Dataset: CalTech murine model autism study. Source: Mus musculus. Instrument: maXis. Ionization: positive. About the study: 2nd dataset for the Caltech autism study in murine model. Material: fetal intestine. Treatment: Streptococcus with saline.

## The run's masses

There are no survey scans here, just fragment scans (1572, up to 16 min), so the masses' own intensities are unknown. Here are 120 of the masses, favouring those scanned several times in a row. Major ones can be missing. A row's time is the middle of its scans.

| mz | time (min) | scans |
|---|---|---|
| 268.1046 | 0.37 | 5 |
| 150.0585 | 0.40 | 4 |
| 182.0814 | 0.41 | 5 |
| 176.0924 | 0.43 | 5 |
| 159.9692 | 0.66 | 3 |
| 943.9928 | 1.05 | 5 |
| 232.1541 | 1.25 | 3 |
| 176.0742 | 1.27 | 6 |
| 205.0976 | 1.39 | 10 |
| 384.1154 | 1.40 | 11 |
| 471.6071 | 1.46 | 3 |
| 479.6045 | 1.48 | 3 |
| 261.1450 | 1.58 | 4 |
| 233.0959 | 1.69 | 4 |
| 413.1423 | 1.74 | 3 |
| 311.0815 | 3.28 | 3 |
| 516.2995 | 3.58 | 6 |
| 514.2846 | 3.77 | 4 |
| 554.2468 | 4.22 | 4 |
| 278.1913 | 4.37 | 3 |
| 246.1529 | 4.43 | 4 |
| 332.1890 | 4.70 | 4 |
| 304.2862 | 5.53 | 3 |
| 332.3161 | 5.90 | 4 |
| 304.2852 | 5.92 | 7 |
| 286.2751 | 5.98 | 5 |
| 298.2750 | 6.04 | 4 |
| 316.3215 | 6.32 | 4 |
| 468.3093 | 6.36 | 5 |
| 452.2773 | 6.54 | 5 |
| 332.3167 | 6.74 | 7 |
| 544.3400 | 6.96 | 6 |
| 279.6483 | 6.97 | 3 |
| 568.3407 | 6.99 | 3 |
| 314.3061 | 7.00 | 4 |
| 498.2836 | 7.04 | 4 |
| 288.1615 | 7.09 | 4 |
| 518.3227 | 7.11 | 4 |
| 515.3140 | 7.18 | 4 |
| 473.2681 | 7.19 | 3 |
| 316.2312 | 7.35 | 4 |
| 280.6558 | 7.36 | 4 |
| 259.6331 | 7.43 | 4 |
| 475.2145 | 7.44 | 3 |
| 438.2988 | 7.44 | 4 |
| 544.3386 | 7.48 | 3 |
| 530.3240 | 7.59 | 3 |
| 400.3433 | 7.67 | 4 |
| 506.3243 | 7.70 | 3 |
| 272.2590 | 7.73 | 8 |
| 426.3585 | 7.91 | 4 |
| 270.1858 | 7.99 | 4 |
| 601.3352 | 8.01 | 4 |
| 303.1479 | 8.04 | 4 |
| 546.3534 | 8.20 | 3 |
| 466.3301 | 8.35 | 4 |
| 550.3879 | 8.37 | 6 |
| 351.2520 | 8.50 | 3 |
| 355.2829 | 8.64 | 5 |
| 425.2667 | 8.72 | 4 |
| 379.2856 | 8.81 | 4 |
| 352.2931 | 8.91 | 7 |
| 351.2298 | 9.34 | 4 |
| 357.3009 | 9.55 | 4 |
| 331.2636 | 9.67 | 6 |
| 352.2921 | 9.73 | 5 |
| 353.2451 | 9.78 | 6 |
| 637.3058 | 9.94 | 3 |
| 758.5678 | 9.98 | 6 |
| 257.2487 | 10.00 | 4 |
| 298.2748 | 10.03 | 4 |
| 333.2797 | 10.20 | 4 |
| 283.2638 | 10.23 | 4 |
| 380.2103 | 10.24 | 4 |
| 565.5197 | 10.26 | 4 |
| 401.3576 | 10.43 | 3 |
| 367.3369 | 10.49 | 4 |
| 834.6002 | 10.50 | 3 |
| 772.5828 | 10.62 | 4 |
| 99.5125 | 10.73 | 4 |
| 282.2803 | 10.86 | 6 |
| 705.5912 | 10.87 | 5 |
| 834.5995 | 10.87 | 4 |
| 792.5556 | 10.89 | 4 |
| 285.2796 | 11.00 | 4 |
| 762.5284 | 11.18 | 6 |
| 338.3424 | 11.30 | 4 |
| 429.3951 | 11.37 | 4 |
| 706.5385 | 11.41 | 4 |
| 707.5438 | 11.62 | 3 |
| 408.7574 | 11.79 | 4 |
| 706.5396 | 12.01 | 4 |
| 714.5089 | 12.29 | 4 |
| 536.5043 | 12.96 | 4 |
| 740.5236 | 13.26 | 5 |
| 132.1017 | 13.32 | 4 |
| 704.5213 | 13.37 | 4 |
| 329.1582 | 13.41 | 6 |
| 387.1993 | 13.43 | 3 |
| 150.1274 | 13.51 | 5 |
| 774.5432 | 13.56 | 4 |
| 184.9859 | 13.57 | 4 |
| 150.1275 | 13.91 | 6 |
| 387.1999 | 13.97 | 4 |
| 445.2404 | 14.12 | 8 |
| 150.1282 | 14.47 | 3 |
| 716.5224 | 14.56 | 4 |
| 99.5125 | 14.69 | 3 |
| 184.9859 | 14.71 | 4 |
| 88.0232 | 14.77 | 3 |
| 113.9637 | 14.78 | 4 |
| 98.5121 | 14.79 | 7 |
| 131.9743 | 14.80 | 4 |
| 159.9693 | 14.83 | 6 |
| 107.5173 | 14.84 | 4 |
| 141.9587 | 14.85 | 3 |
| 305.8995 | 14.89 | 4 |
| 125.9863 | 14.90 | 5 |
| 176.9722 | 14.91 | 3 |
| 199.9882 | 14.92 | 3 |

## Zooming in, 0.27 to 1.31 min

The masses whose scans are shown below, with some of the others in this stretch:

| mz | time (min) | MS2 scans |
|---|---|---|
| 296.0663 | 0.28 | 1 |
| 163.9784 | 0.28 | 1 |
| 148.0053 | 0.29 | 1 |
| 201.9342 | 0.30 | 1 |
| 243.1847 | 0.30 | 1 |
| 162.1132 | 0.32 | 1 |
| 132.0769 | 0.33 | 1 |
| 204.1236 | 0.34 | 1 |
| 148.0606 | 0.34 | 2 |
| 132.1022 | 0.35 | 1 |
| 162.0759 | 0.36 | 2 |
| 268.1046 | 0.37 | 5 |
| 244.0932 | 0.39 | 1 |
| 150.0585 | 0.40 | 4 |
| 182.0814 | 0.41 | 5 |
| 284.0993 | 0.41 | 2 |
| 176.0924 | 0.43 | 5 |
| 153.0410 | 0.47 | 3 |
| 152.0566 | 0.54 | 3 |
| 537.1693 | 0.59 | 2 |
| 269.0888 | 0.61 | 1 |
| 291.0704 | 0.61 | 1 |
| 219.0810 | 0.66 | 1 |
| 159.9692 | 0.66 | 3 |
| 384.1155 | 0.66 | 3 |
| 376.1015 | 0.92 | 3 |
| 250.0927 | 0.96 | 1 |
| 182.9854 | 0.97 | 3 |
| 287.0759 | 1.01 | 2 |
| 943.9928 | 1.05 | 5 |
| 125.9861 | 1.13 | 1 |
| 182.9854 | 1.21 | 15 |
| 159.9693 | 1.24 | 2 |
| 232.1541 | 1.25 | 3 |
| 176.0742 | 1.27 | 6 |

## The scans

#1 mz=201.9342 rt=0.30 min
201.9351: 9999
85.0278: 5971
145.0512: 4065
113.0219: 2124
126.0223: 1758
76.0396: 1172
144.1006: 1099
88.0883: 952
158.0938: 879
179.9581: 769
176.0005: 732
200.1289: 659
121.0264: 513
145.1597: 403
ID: Formula: undetermined. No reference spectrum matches.

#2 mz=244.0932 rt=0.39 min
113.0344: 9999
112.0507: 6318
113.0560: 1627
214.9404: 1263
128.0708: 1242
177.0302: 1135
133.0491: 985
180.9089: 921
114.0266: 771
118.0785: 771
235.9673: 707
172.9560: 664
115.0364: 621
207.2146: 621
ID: C9H14N3O5+; most likely C9H13N3O5 as [M+H]+. No structure assigned. Confidence 0.81.
Peak assignments:
112.0507: C4H6N3O+
113.0344: C4H5N2O2+
128.0708: C6H10NO2+
133.0491: C5H9O4+
177.0302: C8H5N2O3+
Candidates for C9H13N3O5 [M+H]+, with the chance of each:
CC(=O)c1ncn(C2OC(CO)C(O)C2O)n1: 0.39
other: 0.61

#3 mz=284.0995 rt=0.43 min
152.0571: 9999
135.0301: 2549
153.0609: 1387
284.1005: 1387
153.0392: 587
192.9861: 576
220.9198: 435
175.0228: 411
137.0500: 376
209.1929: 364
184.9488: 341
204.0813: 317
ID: [M+H]+ of C10H13N5O5; a weak lead is Guanosine, Nc1nc2c(ncn2C2OC(CO)C(O)C2O)c(=O)[nH]1 or something close to it. Confidence 0.59.
Peak assignments:
135.0301: C5H3N4O+
152.0571: C5H6N5O+
284.1005: precursor
Candidates for C10H13N5O5 [M+H]+, with the chance of each:
Guanosine, Nc1nc2c(ncn2C2OC(CO)C(O)C2O)c(=O)[nH]1: 0.13
Crotonoside, Nc1nc(O)nc2c1ncn2C1OC(CO)C(O)C1O: 0.05
other: 0.82

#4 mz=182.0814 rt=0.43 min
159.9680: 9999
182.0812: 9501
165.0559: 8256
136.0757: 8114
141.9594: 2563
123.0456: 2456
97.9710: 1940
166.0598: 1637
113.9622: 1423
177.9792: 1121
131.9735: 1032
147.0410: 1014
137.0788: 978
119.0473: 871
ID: Ion formula C9H12NO3+; adduct and structure open. This scan alone may not settle the call.

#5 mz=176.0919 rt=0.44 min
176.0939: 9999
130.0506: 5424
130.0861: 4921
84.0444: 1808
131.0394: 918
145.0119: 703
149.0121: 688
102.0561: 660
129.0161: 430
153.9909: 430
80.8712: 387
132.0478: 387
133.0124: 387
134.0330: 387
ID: Losses from the precursor: CH2O2 to 130.0861, C2H6O to 130.0506. By mass alone: 130.0861 C6H12NO2+, 84.0444 C4H6NO+. Commonly read as 84.0444 (glutamate or glutamine fragment), though other structures fit. Formula: undetermined. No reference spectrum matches.

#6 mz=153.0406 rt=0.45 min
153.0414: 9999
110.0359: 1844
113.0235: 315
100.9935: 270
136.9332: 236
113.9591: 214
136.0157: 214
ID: Tentative composition C5H5N4O2+.

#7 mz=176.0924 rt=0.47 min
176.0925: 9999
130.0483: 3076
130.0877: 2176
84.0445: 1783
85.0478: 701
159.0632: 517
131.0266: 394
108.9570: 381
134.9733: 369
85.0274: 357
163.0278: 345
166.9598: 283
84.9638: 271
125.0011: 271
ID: Ion formula C7H14NO4+; adduct and structure open. This scan alone may not settle the call.

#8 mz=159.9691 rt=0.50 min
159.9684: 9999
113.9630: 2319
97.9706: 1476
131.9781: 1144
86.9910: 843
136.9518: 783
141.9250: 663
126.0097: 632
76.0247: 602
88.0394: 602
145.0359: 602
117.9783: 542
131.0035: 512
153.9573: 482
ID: Reads as inorganic or metal-containing ion. This scan alone may not settle the call. Confidence 0.77.

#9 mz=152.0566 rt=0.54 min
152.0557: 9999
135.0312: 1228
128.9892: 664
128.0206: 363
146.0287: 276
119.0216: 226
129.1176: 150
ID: Tentative composition C5H6N5O+.

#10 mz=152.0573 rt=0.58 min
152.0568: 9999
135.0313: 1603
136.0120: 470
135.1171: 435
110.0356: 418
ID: Tentative composition C5H6N5O+. This scan alone may not settle the call.

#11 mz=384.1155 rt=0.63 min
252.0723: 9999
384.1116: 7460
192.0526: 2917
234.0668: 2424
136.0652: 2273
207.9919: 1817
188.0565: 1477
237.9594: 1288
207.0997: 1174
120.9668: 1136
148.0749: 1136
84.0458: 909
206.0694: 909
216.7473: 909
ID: Losses from the precursor: C5H8O4 to 252.0723. Formula: undetermined. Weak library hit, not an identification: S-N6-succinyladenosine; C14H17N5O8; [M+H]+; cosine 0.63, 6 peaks.

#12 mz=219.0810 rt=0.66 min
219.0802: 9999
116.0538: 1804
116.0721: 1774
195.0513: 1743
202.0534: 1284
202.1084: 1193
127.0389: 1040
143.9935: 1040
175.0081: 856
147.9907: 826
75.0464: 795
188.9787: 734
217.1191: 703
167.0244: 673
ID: Losses from the precursor: NH3 to 202.0534. By mass alone: 127.0389 C6H7O3+. Formula: undetermined. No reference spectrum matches.

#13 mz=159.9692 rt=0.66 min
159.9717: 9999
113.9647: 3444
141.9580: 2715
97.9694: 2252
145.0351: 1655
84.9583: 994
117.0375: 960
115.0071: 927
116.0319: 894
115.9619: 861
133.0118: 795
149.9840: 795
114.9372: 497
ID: Reads as inorganic or metal-containing ion. Confidence 0.65.

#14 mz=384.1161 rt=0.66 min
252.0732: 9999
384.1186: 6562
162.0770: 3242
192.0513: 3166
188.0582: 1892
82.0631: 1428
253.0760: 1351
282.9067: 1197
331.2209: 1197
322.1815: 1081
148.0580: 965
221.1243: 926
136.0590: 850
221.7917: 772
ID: Losses from the precursor: C5H8O4 to 252.0732. Formula: undetermined. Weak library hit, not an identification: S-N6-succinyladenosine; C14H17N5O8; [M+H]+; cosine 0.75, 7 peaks.

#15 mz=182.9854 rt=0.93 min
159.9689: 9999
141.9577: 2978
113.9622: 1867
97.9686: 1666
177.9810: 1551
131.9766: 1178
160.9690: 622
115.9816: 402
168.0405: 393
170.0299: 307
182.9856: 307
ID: Reads as inorganic or metal-containing ion. Confidence 0.80.

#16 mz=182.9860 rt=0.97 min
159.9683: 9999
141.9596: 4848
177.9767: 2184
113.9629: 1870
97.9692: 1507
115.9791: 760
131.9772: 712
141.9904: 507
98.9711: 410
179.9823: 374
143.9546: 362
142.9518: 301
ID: Reads as inorganic or metal-containing ion. Confidence 0.80.

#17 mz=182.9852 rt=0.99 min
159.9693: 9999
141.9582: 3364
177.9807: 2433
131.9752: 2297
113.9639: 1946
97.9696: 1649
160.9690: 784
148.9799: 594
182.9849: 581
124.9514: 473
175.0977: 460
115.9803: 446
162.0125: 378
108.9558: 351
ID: Reads as inorganic or metal-containing ion. Confidence 0.80.

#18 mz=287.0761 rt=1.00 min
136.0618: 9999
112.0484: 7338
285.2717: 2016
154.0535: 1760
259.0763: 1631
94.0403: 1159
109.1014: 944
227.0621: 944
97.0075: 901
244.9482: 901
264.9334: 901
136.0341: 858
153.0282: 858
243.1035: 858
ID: By mass alone: 136.0618 C5H6N5+. Commonly read as 136.0618 (protonated adenine), though other structures fit. Formula: undetermined. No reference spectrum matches.

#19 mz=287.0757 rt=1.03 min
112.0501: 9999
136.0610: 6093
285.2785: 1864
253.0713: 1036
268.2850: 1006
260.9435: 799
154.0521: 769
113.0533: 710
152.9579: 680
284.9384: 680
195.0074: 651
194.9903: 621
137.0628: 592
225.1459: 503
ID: Tentative composition C11H12N4NaO4+. Another ion of the same compound would help confirm this. Confidence 0.85.
Peak assignments:
112.0501: C4H6N3O+

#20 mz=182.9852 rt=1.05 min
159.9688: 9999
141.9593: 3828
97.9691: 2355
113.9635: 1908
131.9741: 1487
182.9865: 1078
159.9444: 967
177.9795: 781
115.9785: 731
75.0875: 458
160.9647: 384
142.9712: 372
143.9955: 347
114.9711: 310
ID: Reads as inorganic or metal-containing ion. Confidence 0.80.

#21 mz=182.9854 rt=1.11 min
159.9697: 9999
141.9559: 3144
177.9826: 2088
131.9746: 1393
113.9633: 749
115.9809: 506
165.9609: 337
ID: Reads as inorganic or metal-containing ion. Confidence 0.80.

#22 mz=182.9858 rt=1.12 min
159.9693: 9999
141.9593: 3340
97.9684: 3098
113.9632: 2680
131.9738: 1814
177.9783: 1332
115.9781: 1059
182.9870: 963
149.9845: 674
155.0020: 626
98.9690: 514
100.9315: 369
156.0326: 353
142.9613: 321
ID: Reads as inorganic or metal-containing ion. Confidence 0.80.

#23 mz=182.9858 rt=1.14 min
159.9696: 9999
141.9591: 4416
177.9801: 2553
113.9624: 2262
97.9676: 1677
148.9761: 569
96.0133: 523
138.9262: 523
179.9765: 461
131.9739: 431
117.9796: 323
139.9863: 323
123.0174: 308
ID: Reads as inorganic or metal-containing ion. Confidence 0.80.

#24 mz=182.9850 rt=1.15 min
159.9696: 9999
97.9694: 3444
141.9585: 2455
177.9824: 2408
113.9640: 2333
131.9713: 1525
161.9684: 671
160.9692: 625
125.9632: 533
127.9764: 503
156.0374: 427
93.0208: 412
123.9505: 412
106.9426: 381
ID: Reads as inorganic or metal-containing ion. Confidence 0.80.

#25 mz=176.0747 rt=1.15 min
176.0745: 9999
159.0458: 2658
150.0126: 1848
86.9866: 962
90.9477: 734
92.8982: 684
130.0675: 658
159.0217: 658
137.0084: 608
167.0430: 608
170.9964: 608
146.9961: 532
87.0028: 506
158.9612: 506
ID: Tentative composition C7H14NO2S+. This scan alone may not settle the call.

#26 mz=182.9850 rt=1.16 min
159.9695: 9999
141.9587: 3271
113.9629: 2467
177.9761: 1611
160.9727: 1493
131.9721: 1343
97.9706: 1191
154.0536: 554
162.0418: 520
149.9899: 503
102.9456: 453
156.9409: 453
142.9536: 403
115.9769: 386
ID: Reads as inorganic or metal-containing ion. Confidence 0.80.

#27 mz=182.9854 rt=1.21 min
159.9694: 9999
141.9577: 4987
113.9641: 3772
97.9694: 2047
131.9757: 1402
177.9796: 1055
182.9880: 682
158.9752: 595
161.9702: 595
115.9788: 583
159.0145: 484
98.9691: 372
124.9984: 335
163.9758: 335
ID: Reads as inorganic or metal-containing ion. Confidence 0.80.

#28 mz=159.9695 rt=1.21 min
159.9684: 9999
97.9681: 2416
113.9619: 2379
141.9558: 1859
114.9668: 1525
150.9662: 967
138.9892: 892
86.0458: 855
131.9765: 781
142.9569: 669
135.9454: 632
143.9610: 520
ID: Reads as inorganic or metal-containing ion. Confidence 0.80.

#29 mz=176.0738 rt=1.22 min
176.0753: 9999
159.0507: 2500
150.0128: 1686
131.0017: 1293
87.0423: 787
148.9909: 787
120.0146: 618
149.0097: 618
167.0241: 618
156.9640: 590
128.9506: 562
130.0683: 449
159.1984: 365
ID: Tentative composition C7H14NO2S+. This scan alone may not settle the call.

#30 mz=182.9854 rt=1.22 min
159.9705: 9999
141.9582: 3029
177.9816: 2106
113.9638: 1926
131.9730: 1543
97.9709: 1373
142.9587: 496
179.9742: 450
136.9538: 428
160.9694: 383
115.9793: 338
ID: Reads as inorganic or metal-containing ion. Confidence 0.80.

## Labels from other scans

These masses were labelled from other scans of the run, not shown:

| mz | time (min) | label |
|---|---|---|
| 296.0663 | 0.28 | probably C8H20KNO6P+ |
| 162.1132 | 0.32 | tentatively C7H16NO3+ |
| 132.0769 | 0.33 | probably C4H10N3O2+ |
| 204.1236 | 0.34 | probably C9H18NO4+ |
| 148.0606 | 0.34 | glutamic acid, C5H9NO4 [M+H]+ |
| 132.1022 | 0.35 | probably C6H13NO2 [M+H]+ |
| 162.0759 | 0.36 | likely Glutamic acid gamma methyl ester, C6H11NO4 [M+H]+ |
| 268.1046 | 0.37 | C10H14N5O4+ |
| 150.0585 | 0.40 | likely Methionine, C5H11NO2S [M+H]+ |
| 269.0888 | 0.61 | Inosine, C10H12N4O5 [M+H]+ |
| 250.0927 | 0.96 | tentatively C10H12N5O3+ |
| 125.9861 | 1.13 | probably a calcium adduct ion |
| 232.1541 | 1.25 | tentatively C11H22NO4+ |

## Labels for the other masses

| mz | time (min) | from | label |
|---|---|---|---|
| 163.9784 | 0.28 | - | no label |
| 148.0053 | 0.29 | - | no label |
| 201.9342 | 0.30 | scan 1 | no label |
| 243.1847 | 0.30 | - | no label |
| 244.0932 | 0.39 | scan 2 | probably C9H13N3O5 [M+H]+ |
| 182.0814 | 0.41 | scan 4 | probably C9H12NO3+ |
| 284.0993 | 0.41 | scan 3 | tentatively Guanosine or an isomer, C10H13N5O5 [M+H]+ |
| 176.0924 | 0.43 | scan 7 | probably C7H14NO4+ |
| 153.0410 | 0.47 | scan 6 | tentatively C5H5N4O2+ |
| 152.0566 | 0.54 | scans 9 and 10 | tentatively C5H6N5O+ |
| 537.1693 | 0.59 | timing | probably [2M+H]+ of the molecule that gives 269.0888 (Inosine) |
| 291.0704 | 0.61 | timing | probably [M+Na]+ of the molecule that gives 269.0888 (Inosine) |
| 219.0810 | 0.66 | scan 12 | no label |
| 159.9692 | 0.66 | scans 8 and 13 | probably an inorganic or metal-containing ion |
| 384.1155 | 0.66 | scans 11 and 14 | no label |
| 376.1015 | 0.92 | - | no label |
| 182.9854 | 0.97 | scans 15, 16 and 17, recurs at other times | probably an inorganic or metal-containing ion (perhaps background, or a peak's tail) |
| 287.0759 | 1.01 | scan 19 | tentatively C11H12N4NaO4+ |
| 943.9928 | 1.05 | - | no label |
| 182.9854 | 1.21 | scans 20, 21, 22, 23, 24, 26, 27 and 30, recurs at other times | probably an inorganic or metal-containing ion (perhaps background, or a peak's tail) |
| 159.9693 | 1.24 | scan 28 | probably an inorganic or metal-containing ion |
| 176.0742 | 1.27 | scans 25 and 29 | tentatively C7H14NO2S+ |

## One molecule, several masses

- At 0.61 min, 3 masses probably come from one molecule, Inosine (C10H12N4O5): 269.0888 [M+H]+, 291.0704 [M+Na]+ and 537.1693 [2M+H]+.